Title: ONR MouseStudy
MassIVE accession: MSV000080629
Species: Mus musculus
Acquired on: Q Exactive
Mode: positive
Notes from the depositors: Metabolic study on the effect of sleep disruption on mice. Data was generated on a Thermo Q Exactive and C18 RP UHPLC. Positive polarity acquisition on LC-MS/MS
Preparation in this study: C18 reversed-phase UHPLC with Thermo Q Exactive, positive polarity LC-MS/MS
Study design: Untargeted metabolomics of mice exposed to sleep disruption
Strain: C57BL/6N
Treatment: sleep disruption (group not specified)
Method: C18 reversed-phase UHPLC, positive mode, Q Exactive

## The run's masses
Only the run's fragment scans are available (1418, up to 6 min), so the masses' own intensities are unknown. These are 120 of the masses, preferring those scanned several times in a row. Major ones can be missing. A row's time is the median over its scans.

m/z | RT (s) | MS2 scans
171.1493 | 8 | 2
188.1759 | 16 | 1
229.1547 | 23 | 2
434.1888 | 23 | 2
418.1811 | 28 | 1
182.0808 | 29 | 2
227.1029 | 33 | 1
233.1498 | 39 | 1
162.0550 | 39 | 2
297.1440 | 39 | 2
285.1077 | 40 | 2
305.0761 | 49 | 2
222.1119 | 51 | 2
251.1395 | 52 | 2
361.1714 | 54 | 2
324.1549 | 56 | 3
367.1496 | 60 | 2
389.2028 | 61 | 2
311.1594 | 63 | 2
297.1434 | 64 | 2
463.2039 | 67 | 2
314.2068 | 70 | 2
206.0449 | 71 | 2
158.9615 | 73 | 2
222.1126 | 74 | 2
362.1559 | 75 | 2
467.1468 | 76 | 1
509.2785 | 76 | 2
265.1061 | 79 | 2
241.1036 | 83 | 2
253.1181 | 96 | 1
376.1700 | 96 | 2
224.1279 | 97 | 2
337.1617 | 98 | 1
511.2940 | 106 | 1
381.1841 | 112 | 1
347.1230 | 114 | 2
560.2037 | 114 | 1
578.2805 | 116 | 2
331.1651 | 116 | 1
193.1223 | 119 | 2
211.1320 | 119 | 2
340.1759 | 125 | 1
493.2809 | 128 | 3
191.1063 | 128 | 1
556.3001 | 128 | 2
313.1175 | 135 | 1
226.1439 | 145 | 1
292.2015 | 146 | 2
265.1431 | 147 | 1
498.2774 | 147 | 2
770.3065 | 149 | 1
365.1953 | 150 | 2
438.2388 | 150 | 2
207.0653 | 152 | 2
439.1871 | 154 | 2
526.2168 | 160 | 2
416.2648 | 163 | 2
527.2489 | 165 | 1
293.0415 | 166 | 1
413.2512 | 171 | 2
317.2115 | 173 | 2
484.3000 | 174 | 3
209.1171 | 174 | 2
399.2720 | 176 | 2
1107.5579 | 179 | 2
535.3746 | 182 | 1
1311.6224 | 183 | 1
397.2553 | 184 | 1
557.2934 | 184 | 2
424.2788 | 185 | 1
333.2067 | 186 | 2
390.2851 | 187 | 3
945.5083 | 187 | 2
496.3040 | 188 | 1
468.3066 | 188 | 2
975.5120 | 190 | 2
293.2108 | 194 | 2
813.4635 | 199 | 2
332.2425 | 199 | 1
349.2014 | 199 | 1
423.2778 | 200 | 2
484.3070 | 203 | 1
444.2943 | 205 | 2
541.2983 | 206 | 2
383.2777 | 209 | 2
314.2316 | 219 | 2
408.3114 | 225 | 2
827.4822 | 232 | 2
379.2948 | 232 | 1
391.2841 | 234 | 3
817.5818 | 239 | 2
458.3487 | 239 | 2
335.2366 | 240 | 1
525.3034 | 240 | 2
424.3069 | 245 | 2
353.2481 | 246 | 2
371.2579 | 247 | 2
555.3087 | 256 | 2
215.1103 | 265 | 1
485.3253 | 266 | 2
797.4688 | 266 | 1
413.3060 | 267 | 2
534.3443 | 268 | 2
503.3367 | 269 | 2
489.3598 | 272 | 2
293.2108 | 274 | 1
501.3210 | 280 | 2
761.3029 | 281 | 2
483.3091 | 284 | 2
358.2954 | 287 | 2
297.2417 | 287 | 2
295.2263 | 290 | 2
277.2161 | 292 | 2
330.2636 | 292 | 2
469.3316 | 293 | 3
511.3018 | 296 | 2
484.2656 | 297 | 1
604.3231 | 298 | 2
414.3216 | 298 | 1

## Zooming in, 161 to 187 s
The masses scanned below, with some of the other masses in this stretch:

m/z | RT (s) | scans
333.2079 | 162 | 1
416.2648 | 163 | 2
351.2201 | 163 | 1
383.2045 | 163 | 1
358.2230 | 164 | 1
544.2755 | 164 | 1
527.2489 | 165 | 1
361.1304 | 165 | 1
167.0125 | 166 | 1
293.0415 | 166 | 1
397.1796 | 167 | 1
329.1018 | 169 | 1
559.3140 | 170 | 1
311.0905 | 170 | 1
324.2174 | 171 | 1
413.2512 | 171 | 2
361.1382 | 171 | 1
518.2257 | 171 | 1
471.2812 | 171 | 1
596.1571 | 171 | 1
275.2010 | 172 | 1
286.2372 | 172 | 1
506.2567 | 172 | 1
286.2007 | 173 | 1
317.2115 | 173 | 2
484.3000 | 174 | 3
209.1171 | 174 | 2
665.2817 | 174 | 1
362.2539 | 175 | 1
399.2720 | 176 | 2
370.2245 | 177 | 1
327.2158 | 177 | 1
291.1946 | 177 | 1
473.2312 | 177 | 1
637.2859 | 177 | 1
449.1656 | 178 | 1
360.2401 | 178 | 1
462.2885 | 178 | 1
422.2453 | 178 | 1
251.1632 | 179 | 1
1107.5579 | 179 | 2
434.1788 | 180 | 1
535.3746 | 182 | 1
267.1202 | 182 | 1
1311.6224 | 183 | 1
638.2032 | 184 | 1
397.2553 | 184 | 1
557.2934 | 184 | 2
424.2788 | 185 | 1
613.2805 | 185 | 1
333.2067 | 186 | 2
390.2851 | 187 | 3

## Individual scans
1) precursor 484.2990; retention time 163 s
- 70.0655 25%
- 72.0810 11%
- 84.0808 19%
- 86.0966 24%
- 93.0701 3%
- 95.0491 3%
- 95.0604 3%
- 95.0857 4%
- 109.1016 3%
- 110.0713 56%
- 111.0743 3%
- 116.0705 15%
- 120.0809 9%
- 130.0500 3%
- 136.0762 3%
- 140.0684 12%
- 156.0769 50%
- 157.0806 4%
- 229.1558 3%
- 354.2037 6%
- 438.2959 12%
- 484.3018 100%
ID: Mass differences fit CH2O2 to 438.2959. Small ions: 136.0762 C8H10NO+, 130.0500 C5H8NO3+, 120.0809 C8H10N+, 116.0705 C5H10NO2+, 109.1016 C8H13+, 95.0857 C7H11+, 95.0604 C5H7N2+, 93.0701 C7H9+, 86.0966 C5H12N+, 84.0808 C5H10N+, 72.0810 C4H10N+, 70.0655 C4H8N+. Candidate ion formulas, none certain: C24H42N3O7+, score 0.19.

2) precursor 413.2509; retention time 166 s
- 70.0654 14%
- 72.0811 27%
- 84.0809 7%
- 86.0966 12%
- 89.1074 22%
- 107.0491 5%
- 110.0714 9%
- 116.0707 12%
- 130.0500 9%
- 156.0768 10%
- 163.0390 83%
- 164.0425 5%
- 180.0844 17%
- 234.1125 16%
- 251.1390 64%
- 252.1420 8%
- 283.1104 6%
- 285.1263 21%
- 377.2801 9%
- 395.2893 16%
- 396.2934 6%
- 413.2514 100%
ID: Small ions: 130.0500 C5H8NO3+, 116.0707 C5H10NO2+, 89.1074 C4H13N2+, 86.0966 C5H12N+, 84.0809 C5H10N+, 72.0811 C4H10N+, 70.0654 C4H8N+.

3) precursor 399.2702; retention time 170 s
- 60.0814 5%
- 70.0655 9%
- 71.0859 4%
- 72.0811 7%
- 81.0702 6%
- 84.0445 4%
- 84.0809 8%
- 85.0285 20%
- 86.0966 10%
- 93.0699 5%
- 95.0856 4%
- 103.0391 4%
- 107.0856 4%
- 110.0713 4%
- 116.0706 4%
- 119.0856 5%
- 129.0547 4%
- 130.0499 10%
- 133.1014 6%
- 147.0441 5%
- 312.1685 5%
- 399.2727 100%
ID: Small ions: 133.1014 C10H13+, 130.0499 C5H8NO3+, 119.0856 C9H11+, 116.0706 C5H10NO2+, 107.0856 C8H11+, 103.0391 C4H7O3+, 95.0856 C7H11+, 93.0699 C7H9+, 86.0966 C5H12N+, 85.0285 C4H5O2+, 84.0809 C5H10N+, 84.0445 C4H6NO+, 81.0702 C6H9+, 72.0811 C4H10N+, 71.0859 C5H11+, 70.0655 C4H8N+, 60.0814 C3H10N+.

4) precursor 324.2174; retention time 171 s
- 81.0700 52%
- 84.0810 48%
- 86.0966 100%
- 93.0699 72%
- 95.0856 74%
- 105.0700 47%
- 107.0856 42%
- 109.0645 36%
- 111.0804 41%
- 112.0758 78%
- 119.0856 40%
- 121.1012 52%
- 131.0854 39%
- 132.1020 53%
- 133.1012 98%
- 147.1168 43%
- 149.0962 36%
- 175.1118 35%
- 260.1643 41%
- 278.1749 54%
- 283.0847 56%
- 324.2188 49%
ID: C18H30NO4+; most likely C18H29NO4 as [M+H]+. No structure assigned. Confidence 0.71.
Fragment ions:
  81.0700: C6H9+
  84.0810: C5H10N+
  86.0966: C5H12N+
  93.0699: C7H9+
  95.0856: C7H11+
  105.0700: C8H9+
  107.0856: C8H11+
  109.0645: C7H9O+
  111.0804: C7H11O+
  112.0758: C6H10NO+
  119.0856: C9H11+
  121.1012: C9H13+
  131.0854: C10H11+
  132.1020: C6H14NO2+
  133.1012: C10H13+
  147.1168: C11H15+
  149.0962: C10H13O+
  175.1118: C12H15O+
  260.1643: C16H22NO2+
  278.1749: C16H24NO3+
  324.2188: precursor

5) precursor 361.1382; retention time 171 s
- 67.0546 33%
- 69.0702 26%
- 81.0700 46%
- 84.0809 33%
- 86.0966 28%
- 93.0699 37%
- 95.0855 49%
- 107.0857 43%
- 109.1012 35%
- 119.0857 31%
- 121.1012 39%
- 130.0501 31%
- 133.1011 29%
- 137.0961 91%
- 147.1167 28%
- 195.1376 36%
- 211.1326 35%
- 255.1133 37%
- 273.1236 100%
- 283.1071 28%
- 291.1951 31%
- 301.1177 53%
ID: Mass differences fit C2H4O2 to 301.1177. Candidate ion formulas, none certain: C18H21N2O6+, score 0.60. Top candidate: [M+H]+ of C18H20N2O6. Assuming C18H21N2O6+: fragments: 301.1177 C16H17N2O4+, 283.1071 C16H15N2O3+, 273.1236 C15H17N2O3+, 255.1133 C15H15N2O2+, 147.1167 C11H15+, 137.0961 C9H13O+, 133.1011 C10H13+, 130.0501 C5H8NO3+, 121.1012 C9H13+, 119.0857 C9H11+, 109.1012 C8H13+, 107.0857 C8H11+, 95.0855 C7H11+, 93.0699 C7H9+, 86.0966 C5H12N+, 84.0809 C5H10N+, 81.0700 C6H9+, 69.0702 C5H9+, 67.0546 C5H7+.

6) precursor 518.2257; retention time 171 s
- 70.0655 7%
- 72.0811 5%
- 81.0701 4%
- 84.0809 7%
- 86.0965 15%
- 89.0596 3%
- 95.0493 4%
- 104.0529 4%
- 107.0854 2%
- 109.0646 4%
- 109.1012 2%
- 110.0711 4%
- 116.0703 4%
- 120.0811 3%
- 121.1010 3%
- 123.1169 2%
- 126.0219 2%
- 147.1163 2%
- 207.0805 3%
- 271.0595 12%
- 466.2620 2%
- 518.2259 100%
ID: Small ions: 147.1163 C11H15+, 123.1169 C9H15+, 121.1010 C9H13+, 120.0811 C8H10N+, 116.0703 C5H10NO2+, 110.0711 C5H8N3+, 109.1012 C8H13+, 107.0854 C8H11+, 95.0493 C6H7O+, 89.0596 C4H9O2+, 86.0965 C5H12N+, 84.0809 C5H10N+, 81.0701 C6H9+, 72.0811 C4H10N+, 70.0655 C4H8N+. Candidate ion formulas, none certain: C20H40NO12S+, score 0.30.

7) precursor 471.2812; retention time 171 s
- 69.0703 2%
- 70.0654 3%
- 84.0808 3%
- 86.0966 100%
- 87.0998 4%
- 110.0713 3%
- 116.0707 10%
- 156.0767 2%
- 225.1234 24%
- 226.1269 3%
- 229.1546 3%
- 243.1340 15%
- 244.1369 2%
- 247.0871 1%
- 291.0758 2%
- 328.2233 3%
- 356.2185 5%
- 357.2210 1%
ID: C22H39N4O7+; most likely C22H38N4O7 as [M+H]+. No structure assigned. Confidence 0.97.
Fragment ions:
  86.0966: C5H12N+
  116.0707: C5H10NO2+
  225.1234: C11H17N2O3+
  243.1340: C11H19N2O4+
  356.2185: C17H30N3O5+

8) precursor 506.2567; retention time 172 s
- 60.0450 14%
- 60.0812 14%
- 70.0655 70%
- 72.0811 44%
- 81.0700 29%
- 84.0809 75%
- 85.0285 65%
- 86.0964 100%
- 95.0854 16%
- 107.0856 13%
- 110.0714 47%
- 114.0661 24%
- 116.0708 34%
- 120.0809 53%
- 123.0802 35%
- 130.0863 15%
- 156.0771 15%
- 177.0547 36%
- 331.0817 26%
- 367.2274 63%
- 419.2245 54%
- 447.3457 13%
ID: Small ions: 120.0809 C8H10N+, 116.0708 C5H10NO2+, 114.0661 C4H8N3O+, 107.0856 C8H11+, 95.0854 C7H11+, 86.0964 C5H12N+, 85.0285 C4H5O2+, 84.0809 C5H10N+, 81.0700 C6H9+, 72.0811 C4H10N+, 70.0655 C4H8N+, 60.0812 C3H10N+, 60.0450 C2H6NO+. Candidate ion formulas, none certain: C30H37ClN3O2+, score 0.18.

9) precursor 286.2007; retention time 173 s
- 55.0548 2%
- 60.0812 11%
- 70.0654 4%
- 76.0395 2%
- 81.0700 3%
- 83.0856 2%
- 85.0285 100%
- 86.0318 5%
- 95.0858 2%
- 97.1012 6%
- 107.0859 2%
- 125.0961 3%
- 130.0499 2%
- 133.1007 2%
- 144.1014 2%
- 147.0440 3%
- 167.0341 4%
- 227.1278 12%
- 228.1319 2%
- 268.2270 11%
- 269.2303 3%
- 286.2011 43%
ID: Level 3: CAR 8:1 | C15H27NO4 | [M+H]+.
Fragment ions:
  60.0812: C3H10N+
  85.0285: C4H5O2+
  97.1012: C7H13+
  227.1278: C12H19O4+
  286.2011: precursor

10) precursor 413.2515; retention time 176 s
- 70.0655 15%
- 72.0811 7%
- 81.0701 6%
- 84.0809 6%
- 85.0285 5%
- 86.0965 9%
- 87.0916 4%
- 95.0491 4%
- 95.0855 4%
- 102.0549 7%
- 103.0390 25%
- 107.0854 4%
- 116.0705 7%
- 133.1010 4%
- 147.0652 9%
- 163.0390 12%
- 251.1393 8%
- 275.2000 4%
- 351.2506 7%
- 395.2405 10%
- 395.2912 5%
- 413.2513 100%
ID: Mass differences fit H2O to 395.2405. Small ions: 133.1010 C10H13+, 116.0705 C5H10NO2+, 107.0854 C8H11+, 103.0390 C4H7O3+, 102.0549 C4H8NO2+, 95.0855 C7H11+, 87.0916 C4H11N2+, 86.0965 C5H12N+, 85.0285 C4H5O2+, 84.0809 C5H10N+, 81.0701 C6H9+, 72.0811 C4H10N+, 70.0655 C4H8N+.

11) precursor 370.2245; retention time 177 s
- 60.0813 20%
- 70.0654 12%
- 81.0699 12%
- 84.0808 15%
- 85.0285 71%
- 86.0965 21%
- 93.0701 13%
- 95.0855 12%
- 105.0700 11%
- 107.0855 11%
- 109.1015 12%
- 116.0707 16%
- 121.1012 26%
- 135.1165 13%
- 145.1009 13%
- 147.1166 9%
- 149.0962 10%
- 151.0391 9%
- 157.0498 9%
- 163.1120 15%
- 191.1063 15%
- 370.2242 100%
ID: C19H32NO6+; most likely C19H31NO6 as [M+H]+. No structure assigned. Confidence 0.77. Class: Fatty Acyls.
Fragment ions:
  60.0813: C3H10N+
  70.0654: C4H8N+
  81.0699: C6H9+
  84.0808: C5H10N+
  85.0285: C4H5O2+
  86.0965: C5H12N+
  93.0701: C7H9+
  95.0855: C7H11+
  105.0700: C8H9+
  107.0855: C8H11+
  109.1015: C8H13+
  116.0707: C5H10NO2+
  121.1012: C9H13+
  135.1165: C10H15+
  145.1009: C11H13+
  147.1166: C11H15+
  149.0962: C10H13O+
  151.0391: C8H7O3+
  157.0498: C7H9O4+
  163.1120: C11H15O+
  191.1063: C12H15O2+
  370.2242: precursor

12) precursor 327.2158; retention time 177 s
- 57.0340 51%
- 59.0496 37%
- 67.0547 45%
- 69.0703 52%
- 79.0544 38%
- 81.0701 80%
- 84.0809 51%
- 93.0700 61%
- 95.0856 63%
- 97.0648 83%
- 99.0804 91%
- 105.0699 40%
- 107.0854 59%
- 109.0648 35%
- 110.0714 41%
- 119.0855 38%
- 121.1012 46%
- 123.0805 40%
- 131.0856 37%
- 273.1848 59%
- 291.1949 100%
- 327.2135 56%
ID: Mass differences fit 2 H2O to 291.1949, 3 H2O to 273.1848. Small ions: 131.0856 C10H11+, 121.1012 C9H13+, 119.0855 C9H11+, 107.0854 C8H11+, 105.0699 C8H9+, 95.0856 C7H11+, 93.0700 C7H9+, 84.0809 C5H10N+, 81.0701 C6H9+, 79.0544 C6H7+, 69.0703 C5H9+, 67.0547 C5H7+, 59.0496 C3H7O+, 57.0340 C3H5O+.

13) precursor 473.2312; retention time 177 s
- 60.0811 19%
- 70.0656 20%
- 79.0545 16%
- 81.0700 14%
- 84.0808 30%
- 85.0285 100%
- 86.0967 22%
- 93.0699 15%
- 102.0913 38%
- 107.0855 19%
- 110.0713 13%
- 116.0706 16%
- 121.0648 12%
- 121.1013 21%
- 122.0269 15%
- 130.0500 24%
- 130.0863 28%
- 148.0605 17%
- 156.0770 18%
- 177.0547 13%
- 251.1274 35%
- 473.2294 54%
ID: Small ions: 130.0500 C5H8NO3+, 121.1013 C9H13+, 116.0706 C5H10NO2+, 107.0855 C8H11+, 93.0699 C7H9+, 86.0967 C5H12N+, 85.0285 C4H5O2+, 84.0808 C5H10N+, 81.0700 C6H9+, 79.0545 C6H7+, 70.0656 C4H8N+, 60.0811 C3H10N+. Candidate ion formulas, none certain: C22H37N2O7S+, score 0.18.

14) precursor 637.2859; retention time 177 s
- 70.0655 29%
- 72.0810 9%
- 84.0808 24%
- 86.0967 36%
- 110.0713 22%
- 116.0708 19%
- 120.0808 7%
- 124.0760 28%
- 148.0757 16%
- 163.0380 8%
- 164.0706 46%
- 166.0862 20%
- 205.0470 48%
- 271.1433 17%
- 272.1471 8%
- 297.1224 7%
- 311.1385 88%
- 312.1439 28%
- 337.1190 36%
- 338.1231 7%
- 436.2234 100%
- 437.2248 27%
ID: C33H41N4O9+; most likely C33H40N4O9 as [M+H]+. No structure assigned. Confidence 0.75.
Fragment ions:
  70.0655: C4H8N+
  72.0810: C4H10N+
  84.0808: C5H10N+
  86.0967: C5H12N+
  110.0713: C5H8N3+
  116.0708: C5H10NO2+
  120.0808: C8H10N+
  124.0760: C7H10NO+
  148.0757: C9H10NO+
  164.0706: C9H10NO2+
  166.0862: C9H12NO2+
  271.1433: C16H19N2O2+
  297.1224: C17H17N2O3+
  311.1385: C18H19N2O3+
  337.1190: C19H17N2O4+
  436.2234: C25H30N3O4+

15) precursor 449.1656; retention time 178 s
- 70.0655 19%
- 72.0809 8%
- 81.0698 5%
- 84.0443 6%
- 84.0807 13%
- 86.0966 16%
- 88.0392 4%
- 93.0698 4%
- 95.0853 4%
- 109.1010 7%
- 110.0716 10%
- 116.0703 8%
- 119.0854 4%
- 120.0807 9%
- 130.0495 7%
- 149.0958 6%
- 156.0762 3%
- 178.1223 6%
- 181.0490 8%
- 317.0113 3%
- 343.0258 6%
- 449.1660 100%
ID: Small ions: 156.0762 C6H10N3O2+, 130.0495 C5H8NO3+, 120.0807 C8H10N+, 119.0854 C9H11+, 116.0703 C5H10NO2+, 109.1010 C8H13+, 95.0853 C7H11+, 93.0698 C7H9+, 88.0392 C3H6NO2+, 86.0966 C5H12N+, 84.0807 C5H10N+, 84.0443 C4H6NO+, 81.0698 C6H9+, 72.0809 C4H10N+, 70.0655 C4H8N+.

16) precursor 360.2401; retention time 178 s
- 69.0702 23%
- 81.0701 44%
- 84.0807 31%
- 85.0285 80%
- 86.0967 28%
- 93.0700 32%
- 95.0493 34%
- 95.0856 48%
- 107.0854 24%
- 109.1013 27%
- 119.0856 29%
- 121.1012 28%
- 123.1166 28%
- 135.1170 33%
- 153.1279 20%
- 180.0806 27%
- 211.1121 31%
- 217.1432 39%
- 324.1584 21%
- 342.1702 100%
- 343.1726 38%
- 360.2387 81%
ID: Small ions: 153.1279 C10H17O+, 135.1170 C10H15+, 123.1166 C9H15+, 121.1012 C9H13+, 119.0856 C9H11+, 109.1013 C8H13+, 107.0854 C8H11+, 95.0856 C7H11+, 93.0700 C7H9+, 86.0967 C5H12N+, 85.0285 C4H5O2+, 84.0807 C5H10N+, 81.0701 C6H9+, 69.0702 C5H9+.

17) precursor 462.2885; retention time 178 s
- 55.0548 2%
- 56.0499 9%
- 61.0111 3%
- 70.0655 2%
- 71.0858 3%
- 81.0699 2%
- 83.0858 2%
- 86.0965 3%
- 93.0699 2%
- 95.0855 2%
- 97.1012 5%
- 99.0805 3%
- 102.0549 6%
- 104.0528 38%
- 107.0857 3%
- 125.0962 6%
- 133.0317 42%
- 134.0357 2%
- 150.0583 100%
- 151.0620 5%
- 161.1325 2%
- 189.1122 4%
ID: Tentative composition C23H44NO6S+. Confidence 0.72.
Fragment ions:
  56.0499: C3H6N+
  97.1012: C7H13+
  102.0549: C4H8NO2+
  104.0528: C4H10NS+
  125.0962: C8H13O+
  133.0317: C5H9O2S+
  150.0583: C5H12NO2S+
  189.1122: C9H17O4+

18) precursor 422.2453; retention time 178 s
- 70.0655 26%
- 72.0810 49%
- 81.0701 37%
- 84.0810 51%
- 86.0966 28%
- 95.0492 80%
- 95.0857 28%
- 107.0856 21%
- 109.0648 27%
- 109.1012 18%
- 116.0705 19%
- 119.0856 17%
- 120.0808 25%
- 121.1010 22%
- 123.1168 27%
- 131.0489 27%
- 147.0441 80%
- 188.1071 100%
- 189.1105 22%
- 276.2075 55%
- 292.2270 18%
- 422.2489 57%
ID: Small ions: 123.1168 C9H15+, 121.1010 C9H13+, 120.0808 C8H10N+, 119.0856 C9H11+, 116.0705 C5H10NO2+, 109.1012 C8H13+, 107.0856 C8H11+, 95.0857 C7H11+, 86.0966 C5H12N+, 84.0810 C5H10N+, 81.0701 C6H9+, 72.0810 C4H10N+, 70.0655 C4H8N+. Candidate ion formulas, none certain: C23H37NO4P+, score 0.23.

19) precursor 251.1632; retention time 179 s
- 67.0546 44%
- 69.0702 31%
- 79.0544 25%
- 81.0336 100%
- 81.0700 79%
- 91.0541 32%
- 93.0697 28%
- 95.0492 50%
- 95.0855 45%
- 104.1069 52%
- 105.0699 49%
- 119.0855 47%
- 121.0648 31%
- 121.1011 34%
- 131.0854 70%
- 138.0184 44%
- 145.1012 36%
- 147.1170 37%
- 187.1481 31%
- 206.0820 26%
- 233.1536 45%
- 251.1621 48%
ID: Mass differences fit H2O to 233.1536, CH2O2 + H2O to 187.1481. Small ions: 147.1170 C11H15+, 145.1012 C11H13+, 131.0854 C10H11+, 121.1011 C9H13+, 119.0855 C9H11+, 105.0699 C8H9+, 104.1069 C5H14NO+, 95.0855 C7H11+, 93.0697 C7H9+, 91.0541 C7H7+, 81.0700 C6H9+, 81.0336 C5H5O+, 79.0544 C6H7+, 69.0702 C5H9+, 67.0546 C5H7+.

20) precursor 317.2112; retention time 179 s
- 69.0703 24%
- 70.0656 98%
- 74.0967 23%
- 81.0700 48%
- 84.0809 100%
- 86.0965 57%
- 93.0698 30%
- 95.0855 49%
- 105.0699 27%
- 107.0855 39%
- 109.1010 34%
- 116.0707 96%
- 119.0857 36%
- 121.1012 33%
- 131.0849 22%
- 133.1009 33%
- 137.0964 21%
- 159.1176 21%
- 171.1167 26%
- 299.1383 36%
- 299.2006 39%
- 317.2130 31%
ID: Mass differences fit H2O to 299.2006. Small ions: 171.1167 C13H15+, 159.1176 C12H15+, 137.0964 C9H13O+, 133.1009 C10H13+, 131.0849 C10H11+, 121.1012 C9H13+, 119.0857 C9H11+, 116.0707 C5H10NO2+, 109.1010 C8H13+, 107.0855 C8H11+, 105.0699 C8H9+, 95.0855 C7H11+, 93.0698 C7H9+, 86.0965 C5H12N+, 84.0809 C5H10N+, 81.0700 C6H9+, 74.0967 C4H12N+, 70.0656 C4H8N+, 69.0703 C5H9+.

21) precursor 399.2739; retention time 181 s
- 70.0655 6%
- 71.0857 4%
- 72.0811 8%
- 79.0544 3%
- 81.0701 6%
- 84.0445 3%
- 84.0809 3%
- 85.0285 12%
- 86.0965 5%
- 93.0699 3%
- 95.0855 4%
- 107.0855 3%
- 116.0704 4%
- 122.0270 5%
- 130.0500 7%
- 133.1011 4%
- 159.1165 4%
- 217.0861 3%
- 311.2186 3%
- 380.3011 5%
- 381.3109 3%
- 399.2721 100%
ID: Small ions: 159.1165 C12H15+, 133.1011 C10H13+, 130.0500 C5H8NO3+, 116.0704 C5H10NO2+, 107.0855 C8H11+, 95.0855 C7H11+, 93.0699 C7H9+, 86.0965 C5H12N+, 85.0285 C4H5O2+, 84.0809 C5H10N+, 84.0445 C4H6NO+, 81.0701 C6H9+, 79.0544 C6H7+, 72.0811 C4H10N+, 71.0857 C5H11+, 70.0655 C4H8N+.

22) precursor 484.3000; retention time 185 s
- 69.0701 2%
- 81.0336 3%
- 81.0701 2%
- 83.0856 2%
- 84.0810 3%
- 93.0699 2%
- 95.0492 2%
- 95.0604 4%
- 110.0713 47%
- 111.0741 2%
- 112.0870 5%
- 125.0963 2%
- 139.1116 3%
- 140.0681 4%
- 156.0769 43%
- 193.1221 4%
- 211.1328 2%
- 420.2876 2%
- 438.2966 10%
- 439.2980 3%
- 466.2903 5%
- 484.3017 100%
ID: C24H42N3O7+; most likely C24H41N3O7 as [M+H]+. No structure assigned. Confidence 0.78. Class: Carboxylic acids and derivatives.
Chance of each structure for C24H41N3O7 [M+H]+:
  CC(CCCCCCCCCC(=O)NC(Cc1cnc[nH]1)C(=O)O)OC1OC(C)C(O)CC1O (in silico) 0.11
  other 0.89
Fragment ions:
  69.0701: C5H9+
  81.0336: C5H5O+
  81.0701: C6H9+
  83.0856: C6H11+
  84.0810: C5H10N+
  93.0699: C7H9+
  95.0492: C6H7O+
  95.0604: C5H7N2+
  110.0713: C5H8N3+
  112.0870: C5H10N3+
  125.0963: C8H13O+
  139.1116: C9H15O+
  156.0769: C6H10N3O2+
  193.1221: C12H17O2+
  211.1328: C12H19O3+
  420.2876: C23H38N3O4+
  438.2966: C23H40N3O5+
  466.2903: C24H40N3O6+
  484.3017: precursor

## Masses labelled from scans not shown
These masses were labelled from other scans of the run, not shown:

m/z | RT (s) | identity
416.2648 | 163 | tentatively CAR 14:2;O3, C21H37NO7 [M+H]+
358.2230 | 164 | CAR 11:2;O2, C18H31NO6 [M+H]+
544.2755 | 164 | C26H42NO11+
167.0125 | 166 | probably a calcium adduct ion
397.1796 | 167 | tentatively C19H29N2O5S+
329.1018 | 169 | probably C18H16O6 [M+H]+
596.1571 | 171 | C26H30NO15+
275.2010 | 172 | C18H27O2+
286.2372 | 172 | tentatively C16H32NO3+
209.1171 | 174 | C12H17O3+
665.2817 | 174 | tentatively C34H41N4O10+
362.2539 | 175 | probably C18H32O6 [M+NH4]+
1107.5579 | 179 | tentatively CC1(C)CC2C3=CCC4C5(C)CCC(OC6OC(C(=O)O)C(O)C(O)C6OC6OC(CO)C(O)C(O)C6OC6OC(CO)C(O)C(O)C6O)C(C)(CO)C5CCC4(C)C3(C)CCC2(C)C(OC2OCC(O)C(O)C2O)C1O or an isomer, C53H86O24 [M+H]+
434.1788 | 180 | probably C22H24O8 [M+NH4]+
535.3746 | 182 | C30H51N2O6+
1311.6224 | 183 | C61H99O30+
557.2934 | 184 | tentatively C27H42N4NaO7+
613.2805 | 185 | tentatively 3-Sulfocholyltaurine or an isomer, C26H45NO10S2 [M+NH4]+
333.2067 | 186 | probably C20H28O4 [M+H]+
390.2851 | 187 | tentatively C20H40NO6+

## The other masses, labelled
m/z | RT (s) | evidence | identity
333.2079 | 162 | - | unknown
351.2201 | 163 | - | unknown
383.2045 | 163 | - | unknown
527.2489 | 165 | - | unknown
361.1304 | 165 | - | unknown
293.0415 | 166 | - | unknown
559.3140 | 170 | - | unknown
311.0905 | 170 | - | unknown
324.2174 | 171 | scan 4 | probably C18H29NO4 [M+H]+
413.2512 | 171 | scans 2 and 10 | unknown
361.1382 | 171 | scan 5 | unknown
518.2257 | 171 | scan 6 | unknown
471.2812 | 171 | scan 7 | probably C22H38N4O7 [M+H]+
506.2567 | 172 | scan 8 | unknown
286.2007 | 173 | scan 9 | CAR 8:1, C15H27NO4 [M+H]+
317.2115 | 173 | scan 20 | unknown
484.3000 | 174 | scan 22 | probably C24H41N3O7 [M+H]+
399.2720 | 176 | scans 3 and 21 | unknown
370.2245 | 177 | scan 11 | probably C19H31NO6 [M+H]+
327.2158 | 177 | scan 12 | unknown
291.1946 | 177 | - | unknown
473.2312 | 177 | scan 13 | unknown
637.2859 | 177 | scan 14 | probably C33H40N4O9 [M+H]+
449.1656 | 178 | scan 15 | unknown
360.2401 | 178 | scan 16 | unknown
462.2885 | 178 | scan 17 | tentatively C23H44NO6S+
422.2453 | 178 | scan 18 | unknown
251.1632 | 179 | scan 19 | unknown
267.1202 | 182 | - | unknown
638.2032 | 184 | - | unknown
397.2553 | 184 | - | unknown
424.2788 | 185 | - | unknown